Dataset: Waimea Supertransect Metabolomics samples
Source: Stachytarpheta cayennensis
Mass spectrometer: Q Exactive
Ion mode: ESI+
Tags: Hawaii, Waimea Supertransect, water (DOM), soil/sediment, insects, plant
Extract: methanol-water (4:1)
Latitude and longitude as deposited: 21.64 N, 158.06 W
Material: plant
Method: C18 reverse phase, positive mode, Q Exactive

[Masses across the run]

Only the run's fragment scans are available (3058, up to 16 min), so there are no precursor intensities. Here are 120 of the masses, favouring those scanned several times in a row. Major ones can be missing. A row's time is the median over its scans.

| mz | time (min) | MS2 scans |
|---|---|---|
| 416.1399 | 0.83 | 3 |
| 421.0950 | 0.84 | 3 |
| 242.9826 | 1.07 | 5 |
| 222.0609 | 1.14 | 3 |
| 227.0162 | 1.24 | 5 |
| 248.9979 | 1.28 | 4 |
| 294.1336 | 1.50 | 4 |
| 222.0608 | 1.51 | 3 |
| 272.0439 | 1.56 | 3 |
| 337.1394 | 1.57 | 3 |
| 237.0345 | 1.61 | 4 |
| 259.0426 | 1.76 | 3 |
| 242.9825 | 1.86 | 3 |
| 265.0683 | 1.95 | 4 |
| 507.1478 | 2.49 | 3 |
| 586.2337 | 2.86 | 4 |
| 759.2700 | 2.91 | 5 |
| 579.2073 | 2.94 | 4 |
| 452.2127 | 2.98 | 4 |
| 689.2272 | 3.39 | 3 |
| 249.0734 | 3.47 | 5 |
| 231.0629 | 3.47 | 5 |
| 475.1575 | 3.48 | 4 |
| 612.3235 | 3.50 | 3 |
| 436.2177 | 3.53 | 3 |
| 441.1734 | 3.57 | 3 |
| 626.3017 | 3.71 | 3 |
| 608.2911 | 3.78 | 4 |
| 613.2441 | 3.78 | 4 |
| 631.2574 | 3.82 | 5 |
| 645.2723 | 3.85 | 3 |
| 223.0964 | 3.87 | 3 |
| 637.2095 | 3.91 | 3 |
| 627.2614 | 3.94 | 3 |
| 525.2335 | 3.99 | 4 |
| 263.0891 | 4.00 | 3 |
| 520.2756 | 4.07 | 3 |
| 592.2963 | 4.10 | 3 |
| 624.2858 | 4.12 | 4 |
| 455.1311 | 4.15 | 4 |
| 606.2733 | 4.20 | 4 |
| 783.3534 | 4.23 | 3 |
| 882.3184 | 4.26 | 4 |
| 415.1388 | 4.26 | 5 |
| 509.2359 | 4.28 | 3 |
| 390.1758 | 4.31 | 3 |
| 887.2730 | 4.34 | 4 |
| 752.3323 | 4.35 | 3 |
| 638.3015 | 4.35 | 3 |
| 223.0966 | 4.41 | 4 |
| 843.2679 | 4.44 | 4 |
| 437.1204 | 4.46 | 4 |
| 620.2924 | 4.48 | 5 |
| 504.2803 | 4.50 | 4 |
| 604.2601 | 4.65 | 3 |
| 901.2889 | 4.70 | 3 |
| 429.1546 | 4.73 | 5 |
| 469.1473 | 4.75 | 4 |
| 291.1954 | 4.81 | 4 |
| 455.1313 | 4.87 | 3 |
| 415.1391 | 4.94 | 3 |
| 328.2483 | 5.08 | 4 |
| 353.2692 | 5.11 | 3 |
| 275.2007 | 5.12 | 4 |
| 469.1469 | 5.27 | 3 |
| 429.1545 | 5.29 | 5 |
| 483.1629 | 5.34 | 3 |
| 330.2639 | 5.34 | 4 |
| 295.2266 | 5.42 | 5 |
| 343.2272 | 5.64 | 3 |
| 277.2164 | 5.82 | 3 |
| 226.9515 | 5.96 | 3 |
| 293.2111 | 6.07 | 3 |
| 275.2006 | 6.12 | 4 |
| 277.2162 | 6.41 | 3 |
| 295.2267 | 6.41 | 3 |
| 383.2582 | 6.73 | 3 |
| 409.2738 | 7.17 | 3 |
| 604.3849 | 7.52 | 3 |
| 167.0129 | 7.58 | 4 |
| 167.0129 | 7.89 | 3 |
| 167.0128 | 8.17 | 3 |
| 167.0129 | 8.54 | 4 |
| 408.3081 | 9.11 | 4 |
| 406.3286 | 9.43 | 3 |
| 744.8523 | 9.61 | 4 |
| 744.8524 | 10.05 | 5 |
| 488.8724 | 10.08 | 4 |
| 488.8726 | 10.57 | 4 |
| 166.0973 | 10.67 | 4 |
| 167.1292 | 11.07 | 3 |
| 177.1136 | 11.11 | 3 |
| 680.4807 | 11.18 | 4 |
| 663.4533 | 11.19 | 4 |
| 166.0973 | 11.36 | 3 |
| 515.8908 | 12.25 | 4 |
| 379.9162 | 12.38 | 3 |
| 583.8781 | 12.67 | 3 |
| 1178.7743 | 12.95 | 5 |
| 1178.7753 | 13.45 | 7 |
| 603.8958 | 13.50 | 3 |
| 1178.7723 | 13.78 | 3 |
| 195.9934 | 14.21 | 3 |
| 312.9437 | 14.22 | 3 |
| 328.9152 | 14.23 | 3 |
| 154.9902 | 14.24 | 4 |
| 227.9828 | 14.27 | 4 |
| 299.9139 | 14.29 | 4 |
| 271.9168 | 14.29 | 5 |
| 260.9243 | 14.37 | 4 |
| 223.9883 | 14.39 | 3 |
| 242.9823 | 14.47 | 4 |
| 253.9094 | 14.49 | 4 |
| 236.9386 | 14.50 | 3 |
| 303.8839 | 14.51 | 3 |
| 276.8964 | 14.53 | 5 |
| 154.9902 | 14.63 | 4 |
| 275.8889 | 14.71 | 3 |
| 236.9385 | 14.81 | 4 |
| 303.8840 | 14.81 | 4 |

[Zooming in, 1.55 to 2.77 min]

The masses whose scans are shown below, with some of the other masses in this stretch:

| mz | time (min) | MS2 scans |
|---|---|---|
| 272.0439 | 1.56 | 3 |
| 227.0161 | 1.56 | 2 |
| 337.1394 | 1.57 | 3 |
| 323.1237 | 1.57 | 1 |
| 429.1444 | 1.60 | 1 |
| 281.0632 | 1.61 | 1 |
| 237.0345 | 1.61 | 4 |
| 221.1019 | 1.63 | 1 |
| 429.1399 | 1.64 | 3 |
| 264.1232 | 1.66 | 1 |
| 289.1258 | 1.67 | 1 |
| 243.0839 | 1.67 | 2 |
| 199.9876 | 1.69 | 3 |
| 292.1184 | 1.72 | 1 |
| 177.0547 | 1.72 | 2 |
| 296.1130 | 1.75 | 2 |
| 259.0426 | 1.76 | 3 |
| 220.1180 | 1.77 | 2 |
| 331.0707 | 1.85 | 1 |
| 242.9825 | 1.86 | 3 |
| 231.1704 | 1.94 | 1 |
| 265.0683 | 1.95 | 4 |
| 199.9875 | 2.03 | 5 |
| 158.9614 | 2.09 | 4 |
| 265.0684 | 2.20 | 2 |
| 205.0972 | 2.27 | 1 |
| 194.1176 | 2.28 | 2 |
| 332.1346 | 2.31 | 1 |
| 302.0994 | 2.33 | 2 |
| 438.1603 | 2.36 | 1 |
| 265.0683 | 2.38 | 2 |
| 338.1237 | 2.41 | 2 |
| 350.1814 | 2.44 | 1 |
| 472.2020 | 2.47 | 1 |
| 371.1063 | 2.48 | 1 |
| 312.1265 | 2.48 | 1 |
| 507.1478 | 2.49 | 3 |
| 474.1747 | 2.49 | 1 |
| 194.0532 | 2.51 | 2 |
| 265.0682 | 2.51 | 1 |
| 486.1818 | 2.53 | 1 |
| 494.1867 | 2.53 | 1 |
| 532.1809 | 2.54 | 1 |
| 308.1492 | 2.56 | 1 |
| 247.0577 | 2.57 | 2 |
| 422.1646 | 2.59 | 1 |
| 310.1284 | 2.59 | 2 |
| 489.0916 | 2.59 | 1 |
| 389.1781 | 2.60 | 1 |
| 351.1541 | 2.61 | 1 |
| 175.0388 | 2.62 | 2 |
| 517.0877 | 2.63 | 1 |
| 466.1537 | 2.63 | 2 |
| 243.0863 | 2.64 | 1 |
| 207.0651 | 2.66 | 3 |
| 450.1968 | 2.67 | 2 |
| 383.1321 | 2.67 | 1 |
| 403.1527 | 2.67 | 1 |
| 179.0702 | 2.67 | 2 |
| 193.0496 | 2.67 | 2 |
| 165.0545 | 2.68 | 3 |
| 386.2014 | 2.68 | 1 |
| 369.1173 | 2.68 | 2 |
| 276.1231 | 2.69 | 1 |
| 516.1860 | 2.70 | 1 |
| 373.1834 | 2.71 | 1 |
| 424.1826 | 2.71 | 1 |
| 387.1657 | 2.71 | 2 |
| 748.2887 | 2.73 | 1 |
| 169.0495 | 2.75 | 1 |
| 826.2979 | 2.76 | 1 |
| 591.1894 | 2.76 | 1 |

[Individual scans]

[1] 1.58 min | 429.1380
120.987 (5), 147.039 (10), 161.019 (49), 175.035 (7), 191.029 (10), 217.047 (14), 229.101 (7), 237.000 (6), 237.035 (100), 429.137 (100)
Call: Tentative composition C17H26NaO11+. This scan alone may not settle the call. Some main peaks are unassigned, so the spectrum may be mixed.

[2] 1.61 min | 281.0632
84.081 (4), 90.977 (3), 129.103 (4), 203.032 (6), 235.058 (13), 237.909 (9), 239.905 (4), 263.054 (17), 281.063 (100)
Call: Mass differences fit H2O to 263.054, CH2O2 to 235.058. Low-mass fragments fit 129.103 C6H13N2O+.

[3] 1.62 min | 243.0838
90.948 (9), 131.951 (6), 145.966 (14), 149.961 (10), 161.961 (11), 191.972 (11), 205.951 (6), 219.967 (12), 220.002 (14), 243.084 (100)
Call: Composition C9H16NaO6+; not identified further. Another ion of the same compound would help confirm this.

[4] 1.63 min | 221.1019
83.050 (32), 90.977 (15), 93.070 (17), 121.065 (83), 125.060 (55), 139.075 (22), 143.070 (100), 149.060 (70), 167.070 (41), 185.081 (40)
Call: Likely formula C9H16O6 ([M+H]+, ion C9H17O6+).
Structure candidates for C9H16O6 [M+H]+, most likely first:
  3,7-dihydroxynonanedioic acid, O=C(O)CC(O)CCCC(O)CC(=O)O 0.19
  3,5-dihydroxynonanedioic acid, O=C(O)CCCC(O)CC(O)CC(=O)O 0.17
  not listed 0.64
Peak assignments:
  m/z 83.050 C5H7O+
  m/z 93.070 C7H9+
  m/z 121.065 C8H9O+
  m/z 125.060 C7H9O2+
  m/z 139.075 C8H11O2+
  m/z 143.070 C7H11O3+ (loss of C2H6O3)
  m/z 149.060 C9H9O2+
  m/z 167.070 C9H11O3+ (loss of 3 H2O)
  m/z 185.081 C9H13O4+ (loss of 2 H2O)

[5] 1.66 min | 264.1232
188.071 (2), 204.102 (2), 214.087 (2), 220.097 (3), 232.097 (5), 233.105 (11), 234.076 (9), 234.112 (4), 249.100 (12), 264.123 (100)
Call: Composition C14H18NO4+; not identified further.
Peak assignments:
  m/z 188.071 C11H10NO2+ (loss of C3H8O2)
  m/z 204.102 C12H14NO2+ (loss of C2H4O2)
  m/z 214.087 C13H12NO2+
  m/z 220.097 C12H14NO3+ (loss of C2H4O)
  m/z 232.097 C13H14NO3+ (loss of CH4O)
  m/z 233.105 C13H15NO3+•
  m/z 234.076 C12H12NO4+ (loss of C2H6)
  m/z 249.100 C13H15NO4+•
  m/z 264.123 C14H18NO4+ (precursor)

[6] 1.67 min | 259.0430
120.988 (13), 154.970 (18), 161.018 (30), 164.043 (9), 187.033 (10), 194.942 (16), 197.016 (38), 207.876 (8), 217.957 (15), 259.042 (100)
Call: Likely inorganic or metal-containing ion.

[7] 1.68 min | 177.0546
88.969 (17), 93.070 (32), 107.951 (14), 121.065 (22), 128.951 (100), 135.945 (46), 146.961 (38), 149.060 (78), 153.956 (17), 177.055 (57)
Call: Tentative composition C10H9O3+. Some main peaks are unassigned, so the spectrum may be mixed.

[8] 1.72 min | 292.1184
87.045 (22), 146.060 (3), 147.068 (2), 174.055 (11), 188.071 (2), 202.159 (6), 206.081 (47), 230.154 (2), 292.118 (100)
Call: Tentative composition C15H18NO5+.
Peak assignments:
  m/z 87.045 C4H7O2+
  m/z 146.060 C9H8NO+
  m/z 174.055 C10H8NO2+
  m/z 188.071 C11H10NO2+
  m/z 206.081 C11H12NO3+ (loss of C4H6O2)
  m/z 292.118 C15H18NO5+ (precursor)

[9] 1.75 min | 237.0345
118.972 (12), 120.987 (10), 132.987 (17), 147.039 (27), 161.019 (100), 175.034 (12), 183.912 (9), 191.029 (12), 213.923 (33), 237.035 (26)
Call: Mass differences fit CH2O2 to 191.029.

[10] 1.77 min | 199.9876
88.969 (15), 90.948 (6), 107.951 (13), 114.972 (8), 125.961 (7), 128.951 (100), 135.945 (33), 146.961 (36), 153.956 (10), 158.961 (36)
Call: Likely inorganic or metal-containing ion.

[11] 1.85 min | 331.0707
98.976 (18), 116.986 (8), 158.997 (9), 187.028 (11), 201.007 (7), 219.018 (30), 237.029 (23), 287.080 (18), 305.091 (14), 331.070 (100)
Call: Reads as calcium adduct ion (CaC12H19O8+).

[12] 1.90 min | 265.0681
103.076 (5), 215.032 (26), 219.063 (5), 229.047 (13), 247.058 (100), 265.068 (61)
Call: Tentative composition C11H14NaO6+.
Structure candidates for C11H14O6 [M+Na]+, most likely first:
  COC(=O)C1=COC(O)C2C(CO)=CCC12O (in silico) 0.11
  COC(=O)C1=COC(O)=C2C(C)(O)CCC12O 0.06
  COC(=O)C1=COC(O)C2C(C)=CC(O)C12O 0.06
  COC(=O)C1=COC(O)C2C1C=CC2(O)CO 0.05
  not listed 0.72
Peak assignments:
  m/z 103.076 C5H11O2+
  m/z 219.063 C10H12NaO4+ (loss of CH2O2)
  m/z 247.058 C11H12NaO5+ (loss of H2O)
  m/z 265.068 C11H14NaO6+ (precursor)

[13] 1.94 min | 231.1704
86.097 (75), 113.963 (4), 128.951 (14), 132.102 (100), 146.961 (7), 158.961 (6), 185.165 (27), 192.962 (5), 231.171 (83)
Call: Likely formula C11H22N2O3 ([M+H]+, ion C11H23N2O3+). Class: Carboxylic acids and derivatives.
Structure candidates for C11H22N2O3 [M+H]+, most likely first:
  Valylleucine, CC(C)CC(NC(=O)C(N)C(C)C)C(=O)O 0.25
  ValylIsoleucine, CCC(C)C(NC(=O)C(N)C(C)C)C(=O)O 0.17
  not listed 0.58
Peak assignments:
  m/z 86.097 C5H12N+
  m/z 132.102 C6H14NO2+ (loss of C5H9NO)
  m/z 185.165 C10H21N2O+ (loss of CH2O2)
  m/z 231.171 C11H23N2O3+ (precursor)

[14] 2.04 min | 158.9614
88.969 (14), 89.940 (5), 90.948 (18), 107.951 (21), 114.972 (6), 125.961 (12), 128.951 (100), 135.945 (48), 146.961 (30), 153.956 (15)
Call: Likely salt cluster ion.

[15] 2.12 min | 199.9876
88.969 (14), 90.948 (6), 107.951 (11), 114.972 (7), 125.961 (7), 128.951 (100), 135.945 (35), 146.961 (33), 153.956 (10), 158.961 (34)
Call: Likely inorganic or metal-containing ion.

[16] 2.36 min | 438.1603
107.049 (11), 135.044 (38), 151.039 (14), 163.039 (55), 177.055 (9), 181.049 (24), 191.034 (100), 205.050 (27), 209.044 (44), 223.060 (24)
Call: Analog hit: Feretoside | COC(=O)C1=COC(OC2OC(CO)C(O)C(O)C2O)C2C(CO)=CC(O)C12 | [M+NH4]+ | delta +15.9949 | +O. (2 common, 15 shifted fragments) That gives C17H24O12 ([M+NH4]+). Suggests an extra oxygen (hydroxylated or oxidized form). The scaffold is a hypothesis.
Peak assignments:
  m/z 107.049 C7H7O+
  m/z 135.044 C8H7O2+
  m/z 163.039 C9H7O3+
  m/z 177.055 C10H9O3+
  m/z 181.049 C9H9O4+
  m/z 191.034 C10H7O4+
  m/z 205.050 C11H9O4+
  m/z 209.044 C10H9O5+
  m/z 223.060 C11H11O5+

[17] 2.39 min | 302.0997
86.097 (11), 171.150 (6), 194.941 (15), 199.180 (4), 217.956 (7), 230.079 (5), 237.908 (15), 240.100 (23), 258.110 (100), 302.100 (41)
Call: Likely formula C14H17NO5 ([M+Na]+, ion C14H17NNaO5+).
Peak assignments:
  m/z 86.097 C5H12N+
  m/z 230.079 C11H13NNaO3+ (loss of C3H4O2)
  m/z 240.100 C13H15NNaO2+ (loss of CH2O3)
  m/z 258.110 C13H17NNaO3+ (loss of CO2)
  m/z 302.100 C14H17NNaO5+ (precursor)

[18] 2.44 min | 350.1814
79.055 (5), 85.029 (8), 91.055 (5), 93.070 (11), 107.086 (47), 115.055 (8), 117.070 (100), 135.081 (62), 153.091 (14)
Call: Likely formula C15H24O8 ([M+NH4]+, ion C15H28NO8+).
Peak assignments:
  m/z 79.055 C6H7+
  m/z 85.029 C4H5O2+
  m/z 91.055 C7H7+
  m/z 93.070 C7H9+
  m/z 107.086 C8H11+
  m/z 115.055 C9H7+
  m/z 117.070 C9H9+
  m/z 135.081 C9H11O+
  m/z 153.091 C9H13O2+

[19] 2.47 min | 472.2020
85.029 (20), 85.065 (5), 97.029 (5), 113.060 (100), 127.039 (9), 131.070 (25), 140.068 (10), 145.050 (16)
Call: Likely formula C18H30O13 ([M+NH4]+, ion C18H34NO13+). Class: Organooxygen compounds.
Peak assignments:
  m/z 85.029 C4H5O2+
  m/z 85.065 C5H9O+
  m/z 97.029 C5H5O2+
  m/z 113.060 C6H9O2+
  m/z 127.039 C6H7O3+
  m/z 131.070 C6H11O3+
  m/z 145.050 C6H9O4+

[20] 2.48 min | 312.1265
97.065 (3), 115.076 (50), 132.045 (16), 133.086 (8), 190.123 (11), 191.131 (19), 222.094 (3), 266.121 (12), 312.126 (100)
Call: Formula C15H21NO4S ([M+H]+), rings plus double bonds: 6. No structure assigned.
Peak assignments:
  m/z 97.065 C6H9O+
  m/z 115.076 C6H11O2+
  m/z 132.045 C8H6NO+
  m/z 190.123 C12H16NO+
  m/z 191.131 C12H17NO+•
  m/z 266.121 C14H20NO2S+ (loss of CH2O2)
  m/z 312.126 C15H22NO4S+ (precursor)

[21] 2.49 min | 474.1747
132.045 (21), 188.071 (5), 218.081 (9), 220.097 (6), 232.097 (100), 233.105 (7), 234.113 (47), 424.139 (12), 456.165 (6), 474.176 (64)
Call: Tentative composition C24H28NO9+.
Peak assignments:
  m/z 132.045 C8H6NO+
  m/z 188.071 C11H10NO2+
  m/z 218.081 C12H12NO3+
  m/z 220.097 C12H14NO3+
  m/z 232.097 C13H14NO3+
  m/z 234.113 C13H16NO3+
  m/z 424.139 C23H22NO7+
  m/z 456.165 C24H26NO8+ (loss of H2O)
  m/z 474.176 C24H28NO9+ (precursor)

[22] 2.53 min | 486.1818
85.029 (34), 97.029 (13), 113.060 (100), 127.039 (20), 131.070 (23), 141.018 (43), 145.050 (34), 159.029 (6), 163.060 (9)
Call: Likely formula C18H28O14 ([M+NH4]+, ion C18H32NO14+).
Peak assignments:
  m/z 85.029 C4H5O2+
  m/z 97.029 C5H5O2+
  m/z 113.060 C6H9O2+
  m/z 127.039 C6H7O3+
  m/z 131.070 C6H11O3+
  m/z 141.018 C6H5O4+
  m/z 145.050 C6H9O4+
  m/z 159.029 C6H7O5+
  m/z 163.060 C6H11O5+

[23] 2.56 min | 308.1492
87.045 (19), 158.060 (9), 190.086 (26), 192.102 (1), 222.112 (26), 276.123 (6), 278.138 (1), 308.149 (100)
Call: Composition C16H22NO5+; not identified further.
Peak assignments:
  m/z 87.045 C4H7O2+
  m/z 158.060 C10H8NO+
  m/z 190.086 C11H12NO2+
  m/z 192.102 C11H14NO2+
  m/z 222.112 C12H16NO3+ (loss of C4H6O2)
  m/z 276.123 C15H18NO4+ (loss of CH4O)
  m/z 278.138 C15H20NO4+ (loss of CH2O)
  m/z 308.149 C16H22NO5+ (precursor)

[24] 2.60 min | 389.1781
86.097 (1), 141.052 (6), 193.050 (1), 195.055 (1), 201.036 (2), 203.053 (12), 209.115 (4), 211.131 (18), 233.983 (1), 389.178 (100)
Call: Likely formula C16H30O9 ([M+Na]+, ion C16H30NaO9+).
Peak assignments:
  m/z 141.052 C5H10NaO3+
  m/z 193.050 C10H9O4+
  m/z 203.053 C6H12NaO6+
  m/z 209.115 C10H18NaO3+
  m/z 211.131 C10H20NaO3+
  m/z 389.178 C16H30NaO9+ (precursor)

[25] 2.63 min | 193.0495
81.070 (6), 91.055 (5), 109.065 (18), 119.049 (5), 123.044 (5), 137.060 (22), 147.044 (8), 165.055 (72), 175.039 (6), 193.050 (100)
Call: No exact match. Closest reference: 4,6,8-trihydroxy-3-methyl-3,4-dihydroisochromen-1-one, CC1OC(=O)c2c(O)cc(O)cc2C1O ([M+H]+ 211.0601), shifted by -18.0106 (-H2O). 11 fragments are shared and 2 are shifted. Ion formula C10H9O4+. Likely change: water lost: an anhydro form, or an in-source dehydration ion of the same compound. The link is tentative.
Peak assignments:
  m/z 91.055 C7H7+
  m/z 109.065 C7H9O+ (loss of C3O3)
  m/z 119.049 C8H7O+ (loss of C2H2O3)
  m/z 123.044 C7H7O2+ (loss of C3H2O2)
  m/z 137.060 C8H9O2+ (loss of C2O2)
  m/z 147.044 C9H7O2+ (loss of CH2O2)
  m/z 165.055 C9H9O3+ (loss of CO)
  m/z 175.039 C10H7O3+ (loss of H2O)
  m/z 193.050 C10H9O4+ (precursor)

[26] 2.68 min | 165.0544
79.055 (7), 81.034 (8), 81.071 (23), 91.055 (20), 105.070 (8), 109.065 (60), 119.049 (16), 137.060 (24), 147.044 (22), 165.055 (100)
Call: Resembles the [M+H-H2O]+ spectrum of 3,4-Dihydroxymandelic acid (O=C(O)C(O)c1ccc(O)c(O)c1, m/z 167.0339); the precursor differs by +CH2 -O. (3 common, 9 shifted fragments) Ion formula C9H9O3+. The formula is firmer than the structure.
Peak assignments:
  m/z 81.071 C6H9+ (loss of C3O3)
  m/z 91.055 C7H7+ (loss of C2H2O3)
  m/z 109.065 C7H9O+ (loss of C2O2)
  m/z 119.049 C8H7O+ (loss of CH2O2)
  m/z 137.060 C8H9O2+ (loss of CO)
  m/z 147.044 C9H7O2+ (loss of H2O)
  m/z 165.055 C9H9O3+ (precursor)

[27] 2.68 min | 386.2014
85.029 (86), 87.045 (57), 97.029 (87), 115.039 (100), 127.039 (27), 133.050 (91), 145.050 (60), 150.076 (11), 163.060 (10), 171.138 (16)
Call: Likely formula C15H28O10 ([M+NH4]+, ion C15H32NO10+).
Structure candidates for C15H28O10 [M+NH4]+, most likely first:
  CCCCOC1OC(COC2OCC(O)C(O)C2O)C(O)C(O)C1O (in silico) 0.07
  CCC(C)OC1OC(COC2OCC(O)C(O)C2O)C(O)C(O)C1O (in silico) 0.05
  CC(C)COC1OC(COC2OCC(O)C(O)C2O)C(O)C(O)C1O (in silico) 0.04
  not listed 0.84
Peak assignments:
  m/z 85.029 C4H5O2+
  m/z 87.045 C4H7O2+
  m/z 97.029 C5H5O2+
  m/z 115.039 C5H7O3+
  m/z 127.039 C6H7O3+
  m/z 133.050 C5H9O4+
  m/z 145.050 C6H9O4+
  m/z 150.076 C5H12NO4+
  m/z 163.060 C6H11O5+
  m/z 171.138 C10H19O2+

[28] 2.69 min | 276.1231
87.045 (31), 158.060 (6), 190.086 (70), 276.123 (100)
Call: Composition C15H18NO4+; not identified further.
Peak assignments:
  m/z 87.045 C4H7O2+
  m/z 158.060 C10H8NO+
  m/z 190.086 C11H12NO2+ (loss of C4H6O2)
  m/z 276.123 C15H18NO4+ (precursor)

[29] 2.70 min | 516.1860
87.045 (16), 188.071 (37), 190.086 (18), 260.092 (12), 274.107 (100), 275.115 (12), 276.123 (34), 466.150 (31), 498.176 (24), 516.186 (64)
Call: Composition C26H30NO10+; not identified further.
Peak assignments:
  m/z 87.045 C4H7O2+
  m/z 188.071 C11H10NO2+
  m/z 190.086 C11H12NO2+
  m/z 260.092 C14H14NO4+
  m/z 274.107 C15H16NO4+
  m/z 275.115 C15H17NO4+•
  m/z 276.123 C15H18NO4+
  m/z 466.150 C25H24NO8+
  m/z 498.176 C26H28NO9+ (loss of H2O)
  m/z 516.186 C26H30NO10+ (precursor)

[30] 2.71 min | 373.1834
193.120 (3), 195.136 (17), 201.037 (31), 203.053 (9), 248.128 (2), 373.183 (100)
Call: Likely formula C16H30O8 ([M+Na]+, ion C16H30NaO8+).
Peak assignments:
  m/z 193.120 C10H18NaO2+
  m/z 195.136 C10H20NaO2+
  m/z 201.037 C6H10NaO6+
  m/z 203.053 C6H12NaO6+
  m/z 373.183 C16H30NaO8+ (precursor)

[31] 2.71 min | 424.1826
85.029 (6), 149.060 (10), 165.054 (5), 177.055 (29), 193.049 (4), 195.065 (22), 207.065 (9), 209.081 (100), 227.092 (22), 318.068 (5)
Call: Likely formula C17H26O11 ([M+NH4]+, ion C17H30NO11+). Class: Prenol lipids.
Structure candidates for C17H26O11 [M+NH4]+, most likely first:
  Ipolamiide, COC(=O)C1=COC(OC2OC(CO)C(O)C(O)C2O)C2C(C)(O)CCC12O 0.29
  5,9-epi-penstemoside, COC(=O)C1=COC(OC2OC(CO)C(O)C(O)C2O)C2C(C)CC(O)C12O 0.06
  Shanzhiside methyl ester, COC(=O)C1=COC(OC2OC(CO)C(O)C(O)C2O)C2C1C(O)CC2(C)O 0.06
  not listed 0.59
Peak assignments:
  m/z 85.029 C4H5O2+
  m/z 149.060 C9H9O2+
  m/z 177.055 C10H9O3+
  m/z 193.049 C10H9O4+
  m/z 195.065 C10H11O4+
  m/z 207.065 C11H11O4+
  m/z 209.081 C11H13O4+
  m/z 227.092 C11H15O5+

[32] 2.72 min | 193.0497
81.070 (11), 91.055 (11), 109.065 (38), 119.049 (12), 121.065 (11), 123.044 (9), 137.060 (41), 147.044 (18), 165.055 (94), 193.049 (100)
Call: Level 3: related to the [M+H]+ ion of 4,6,8-trihydroxy-3-methyl-3,4-dihydroisochromen-1-one, CC1OC(=O)c2c(O)cc(O)cc2C1O, with -H2O (-18.0106 Da). 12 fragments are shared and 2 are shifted. That gives C10H9O4+. Most simply water lost: an anhydro form, or an in-source dehydration ion of the same compound, position undetermined. The scaffold is a hypothesis.
Peak assignments:
  m/z 91.055 C7H7+
  m/z 109.065 C7H9O+ (loss of C3O3)
  m/z 119.049 C8H7O+ (loss of C2H2O3)
  m/z 123.044 C7H7O2+ (loss of C3H2O2)
  m/z 137.060 C8H9O2+ (loss of C2O2)
  m/z 147.044 C9H7O2+ (loss of CH2O2)
  m/z 165.055 C9H9O3+ (loss of CO)
  m/z 193.049 C10H9O4+ (precursor)

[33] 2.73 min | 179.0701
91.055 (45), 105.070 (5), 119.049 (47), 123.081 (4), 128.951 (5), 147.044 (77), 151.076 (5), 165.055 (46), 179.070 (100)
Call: Composition C10H11O3+; not identified further.
Peak assignments:
  m/z 91.055 C7H7+ (loss of C3H4O3)
  m/z 105.070 C8H9+ (loss of C2H2O3)
  m/z 119.049 C8H7O+ (loss of C2H4O2)
  m/z 123.081 C8H11O+ (loss of C2O2)
  m/z 147.044 C9H7O2+ (loss of CH4O)
  m/z 151.076 C9H11O2+ (loss of CO)
  m/z 165.055 C9H9O3+ (loss of CH2)
  m/z 179.070 C10H11O3+ (precursor)

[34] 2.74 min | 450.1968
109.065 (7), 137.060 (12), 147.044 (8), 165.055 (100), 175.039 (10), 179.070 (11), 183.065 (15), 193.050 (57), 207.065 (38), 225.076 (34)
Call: Likely formula C19H28O11 ([M+NH4]+, ion C19H32NO11+).
Structure candidates for C19H28O11 [M+NH4]+, most likely first:
  CCOC1C=C(CO)C2C(OC3OC(CO)C(O)C(O)C3O)OC=C(C(=O)OC)C12 0.16
  CCOC1C=C(C)C2C(OC3OC(CO)C(O)C(O)C3O)OC=C(C(=O)OC)C12O 0.11
  CCOC1C2C(C(=O)OC)=COC(OC3OC(CO)C(O)C(O)C3O)C2C2(C)OC12 (in silico) 0.06
  CC=C1C(OC2OC(CO)C(O)C(O)C2O)OC=C(C(=O)OC)C1CC(=O)OCC 0.06
  not listed 0.61
Peak assignments:
  m/z 109.065 C7H9O+
  m/z 137.060 C8H9O2+
  m/z 147.044 C9H7O2+
  m/z 165.055 C9H9O3+
  m/z 175.039 C10H7O3+
  m/z 179.070 C10H11O3+
  m/z 183.065 C9H11O4+
  m/z 193.050 C10H9O4+
  m/z 207.065 C11H11O4+
  m/z 225.076 C11H13O5+

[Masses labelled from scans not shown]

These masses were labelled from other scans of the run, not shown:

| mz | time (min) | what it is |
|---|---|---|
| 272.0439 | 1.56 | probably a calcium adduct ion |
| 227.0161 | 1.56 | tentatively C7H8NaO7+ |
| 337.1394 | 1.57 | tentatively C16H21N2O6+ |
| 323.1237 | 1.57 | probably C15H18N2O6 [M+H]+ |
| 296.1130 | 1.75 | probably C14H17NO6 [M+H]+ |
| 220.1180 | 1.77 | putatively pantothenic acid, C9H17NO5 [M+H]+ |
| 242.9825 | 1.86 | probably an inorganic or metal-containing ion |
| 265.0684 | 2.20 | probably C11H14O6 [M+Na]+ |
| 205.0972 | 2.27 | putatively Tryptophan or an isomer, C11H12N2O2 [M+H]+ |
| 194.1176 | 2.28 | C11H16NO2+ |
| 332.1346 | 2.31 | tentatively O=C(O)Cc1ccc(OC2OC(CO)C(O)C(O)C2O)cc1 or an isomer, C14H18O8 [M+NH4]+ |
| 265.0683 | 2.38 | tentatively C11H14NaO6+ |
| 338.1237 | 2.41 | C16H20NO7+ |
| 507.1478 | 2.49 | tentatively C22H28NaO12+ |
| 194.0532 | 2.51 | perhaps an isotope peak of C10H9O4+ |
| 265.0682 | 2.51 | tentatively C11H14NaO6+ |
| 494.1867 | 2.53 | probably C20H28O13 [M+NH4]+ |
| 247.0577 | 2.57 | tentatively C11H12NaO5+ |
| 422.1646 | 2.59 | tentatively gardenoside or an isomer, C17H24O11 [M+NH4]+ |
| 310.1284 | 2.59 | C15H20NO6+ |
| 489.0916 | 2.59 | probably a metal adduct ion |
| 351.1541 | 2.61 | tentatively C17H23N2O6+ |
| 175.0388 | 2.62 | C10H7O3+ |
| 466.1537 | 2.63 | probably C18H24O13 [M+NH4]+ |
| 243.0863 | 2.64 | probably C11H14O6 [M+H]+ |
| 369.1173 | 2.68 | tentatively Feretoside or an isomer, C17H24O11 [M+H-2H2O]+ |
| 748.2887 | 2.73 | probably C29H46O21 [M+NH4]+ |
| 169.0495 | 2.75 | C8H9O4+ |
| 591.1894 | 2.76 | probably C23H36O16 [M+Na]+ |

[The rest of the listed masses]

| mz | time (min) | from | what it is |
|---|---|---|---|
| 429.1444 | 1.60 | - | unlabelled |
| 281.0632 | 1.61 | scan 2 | unlabelled |
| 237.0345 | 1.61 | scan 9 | unlabelled |
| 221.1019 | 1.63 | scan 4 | probably C9H16O6 [M+H]+ |
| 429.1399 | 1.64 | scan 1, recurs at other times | tentatively C17H26NaO11+ (the spectrum may be mixed) (perhaps background, or a peak's tail) |
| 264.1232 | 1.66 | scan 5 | C14H18NO4+ |
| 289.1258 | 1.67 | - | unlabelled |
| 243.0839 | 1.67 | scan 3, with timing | probably [M+Na]+ of the molecule that gives 221.1019 (C9H16O6) |
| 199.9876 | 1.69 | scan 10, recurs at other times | probably an inorganic or metal-containing ion (perhaps background, or a peak's tail) |
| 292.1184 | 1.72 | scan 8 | tentatively C15H18NO5+ |
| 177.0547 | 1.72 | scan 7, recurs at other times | tentatively C10H9O3+ (the spectrum may be mixed) (perhaps background, or a peak's tail) |
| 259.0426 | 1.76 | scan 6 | probably an inorganic or metal-containing ion |
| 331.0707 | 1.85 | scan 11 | probably a calcium adduct ion |
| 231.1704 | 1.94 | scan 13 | probably C11H22N2O3 [M+H]+ |
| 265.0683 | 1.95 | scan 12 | tentatively C11H14NaO6+ |
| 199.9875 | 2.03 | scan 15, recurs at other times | probably an inorganic or metal-containing ion (perhaps background, or a peak's tail) |
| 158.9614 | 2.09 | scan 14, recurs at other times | probably a salt cluster ion (perhaps background, or a peak's tail) |
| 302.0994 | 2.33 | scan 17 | probably C14H17NO5 [M+Na]+ |
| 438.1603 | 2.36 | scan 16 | probably C17H24O12 [M+NH4]+ |
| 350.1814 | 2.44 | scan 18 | probably C15H24O8 [M+NH4]+ |
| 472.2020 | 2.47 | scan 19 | probably C18H30O13 [M+NH4]+ |
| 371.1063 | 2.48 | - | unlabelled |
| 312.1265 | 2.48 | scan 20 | probably C15H21NO4S [M+H]+ |
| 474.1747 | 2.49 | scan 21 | tentatively C24H28NO9+ |
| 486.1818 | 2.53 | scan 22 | probably C18H28O14 [M+NH4]+ |
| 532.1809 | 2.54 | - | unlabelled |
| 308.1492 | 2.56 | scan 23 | C16H22NO5+ |
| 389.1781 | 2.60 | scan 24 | probably C16H30O9 [M+Na]+ |
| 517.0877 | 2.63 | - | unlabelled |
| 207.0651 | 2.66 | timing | probably [M+H-2H2O]+ of the molecule that gives 243.0863 (C11H14O6) |
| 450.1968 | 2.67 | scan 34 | probably C19H28O11 [M+NH4]+ |
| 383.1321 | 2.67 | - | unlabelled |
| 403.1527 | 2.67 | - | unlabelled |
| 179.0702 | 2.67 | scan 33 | C10H11O3+ |
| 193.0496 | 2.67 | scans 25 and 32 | C10H9O4+ |
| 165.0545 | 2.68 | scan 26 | C9H9O3+ |
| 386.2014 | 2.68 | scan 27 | probably C15H28O10 [M+NH4]+ |
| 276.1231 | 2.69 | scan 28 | C15H18NO4+ |
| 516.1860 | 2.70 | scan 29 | C26H30NO10+ |
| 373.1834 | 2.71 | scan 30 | probably C16H30O8 [M+Na]+ |
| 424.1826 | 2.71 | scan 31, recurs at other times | probably C17H26O11 [M+NH4]+ (perhaps background, or a peak's tail) |
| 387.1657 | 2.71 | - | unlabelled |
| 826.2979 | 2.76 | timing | probably [2M+NH4]+ of the molecule that gives 369.1173 (tentatively Feretoside or an isomer) |

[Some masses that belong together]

- At 1.63 min, 2 masses probably come from one molecule, C9H16O6: 221.1019 [M+H]+ and 243.0839 [M+Na]+.
- At 2.64 min, 2 masses probably come from one molecule, C11H14O6: 243.0863 [M+H]+ and 207.0651 [M+H-2H2O]+.
- At 2.68 min, 2 masses probably come from one molecule, tentatively Feretoside or an isomer (C17H24O11): 369.1173 [M+H-2H2O]+ and 826.2979 [2M+NH4]+.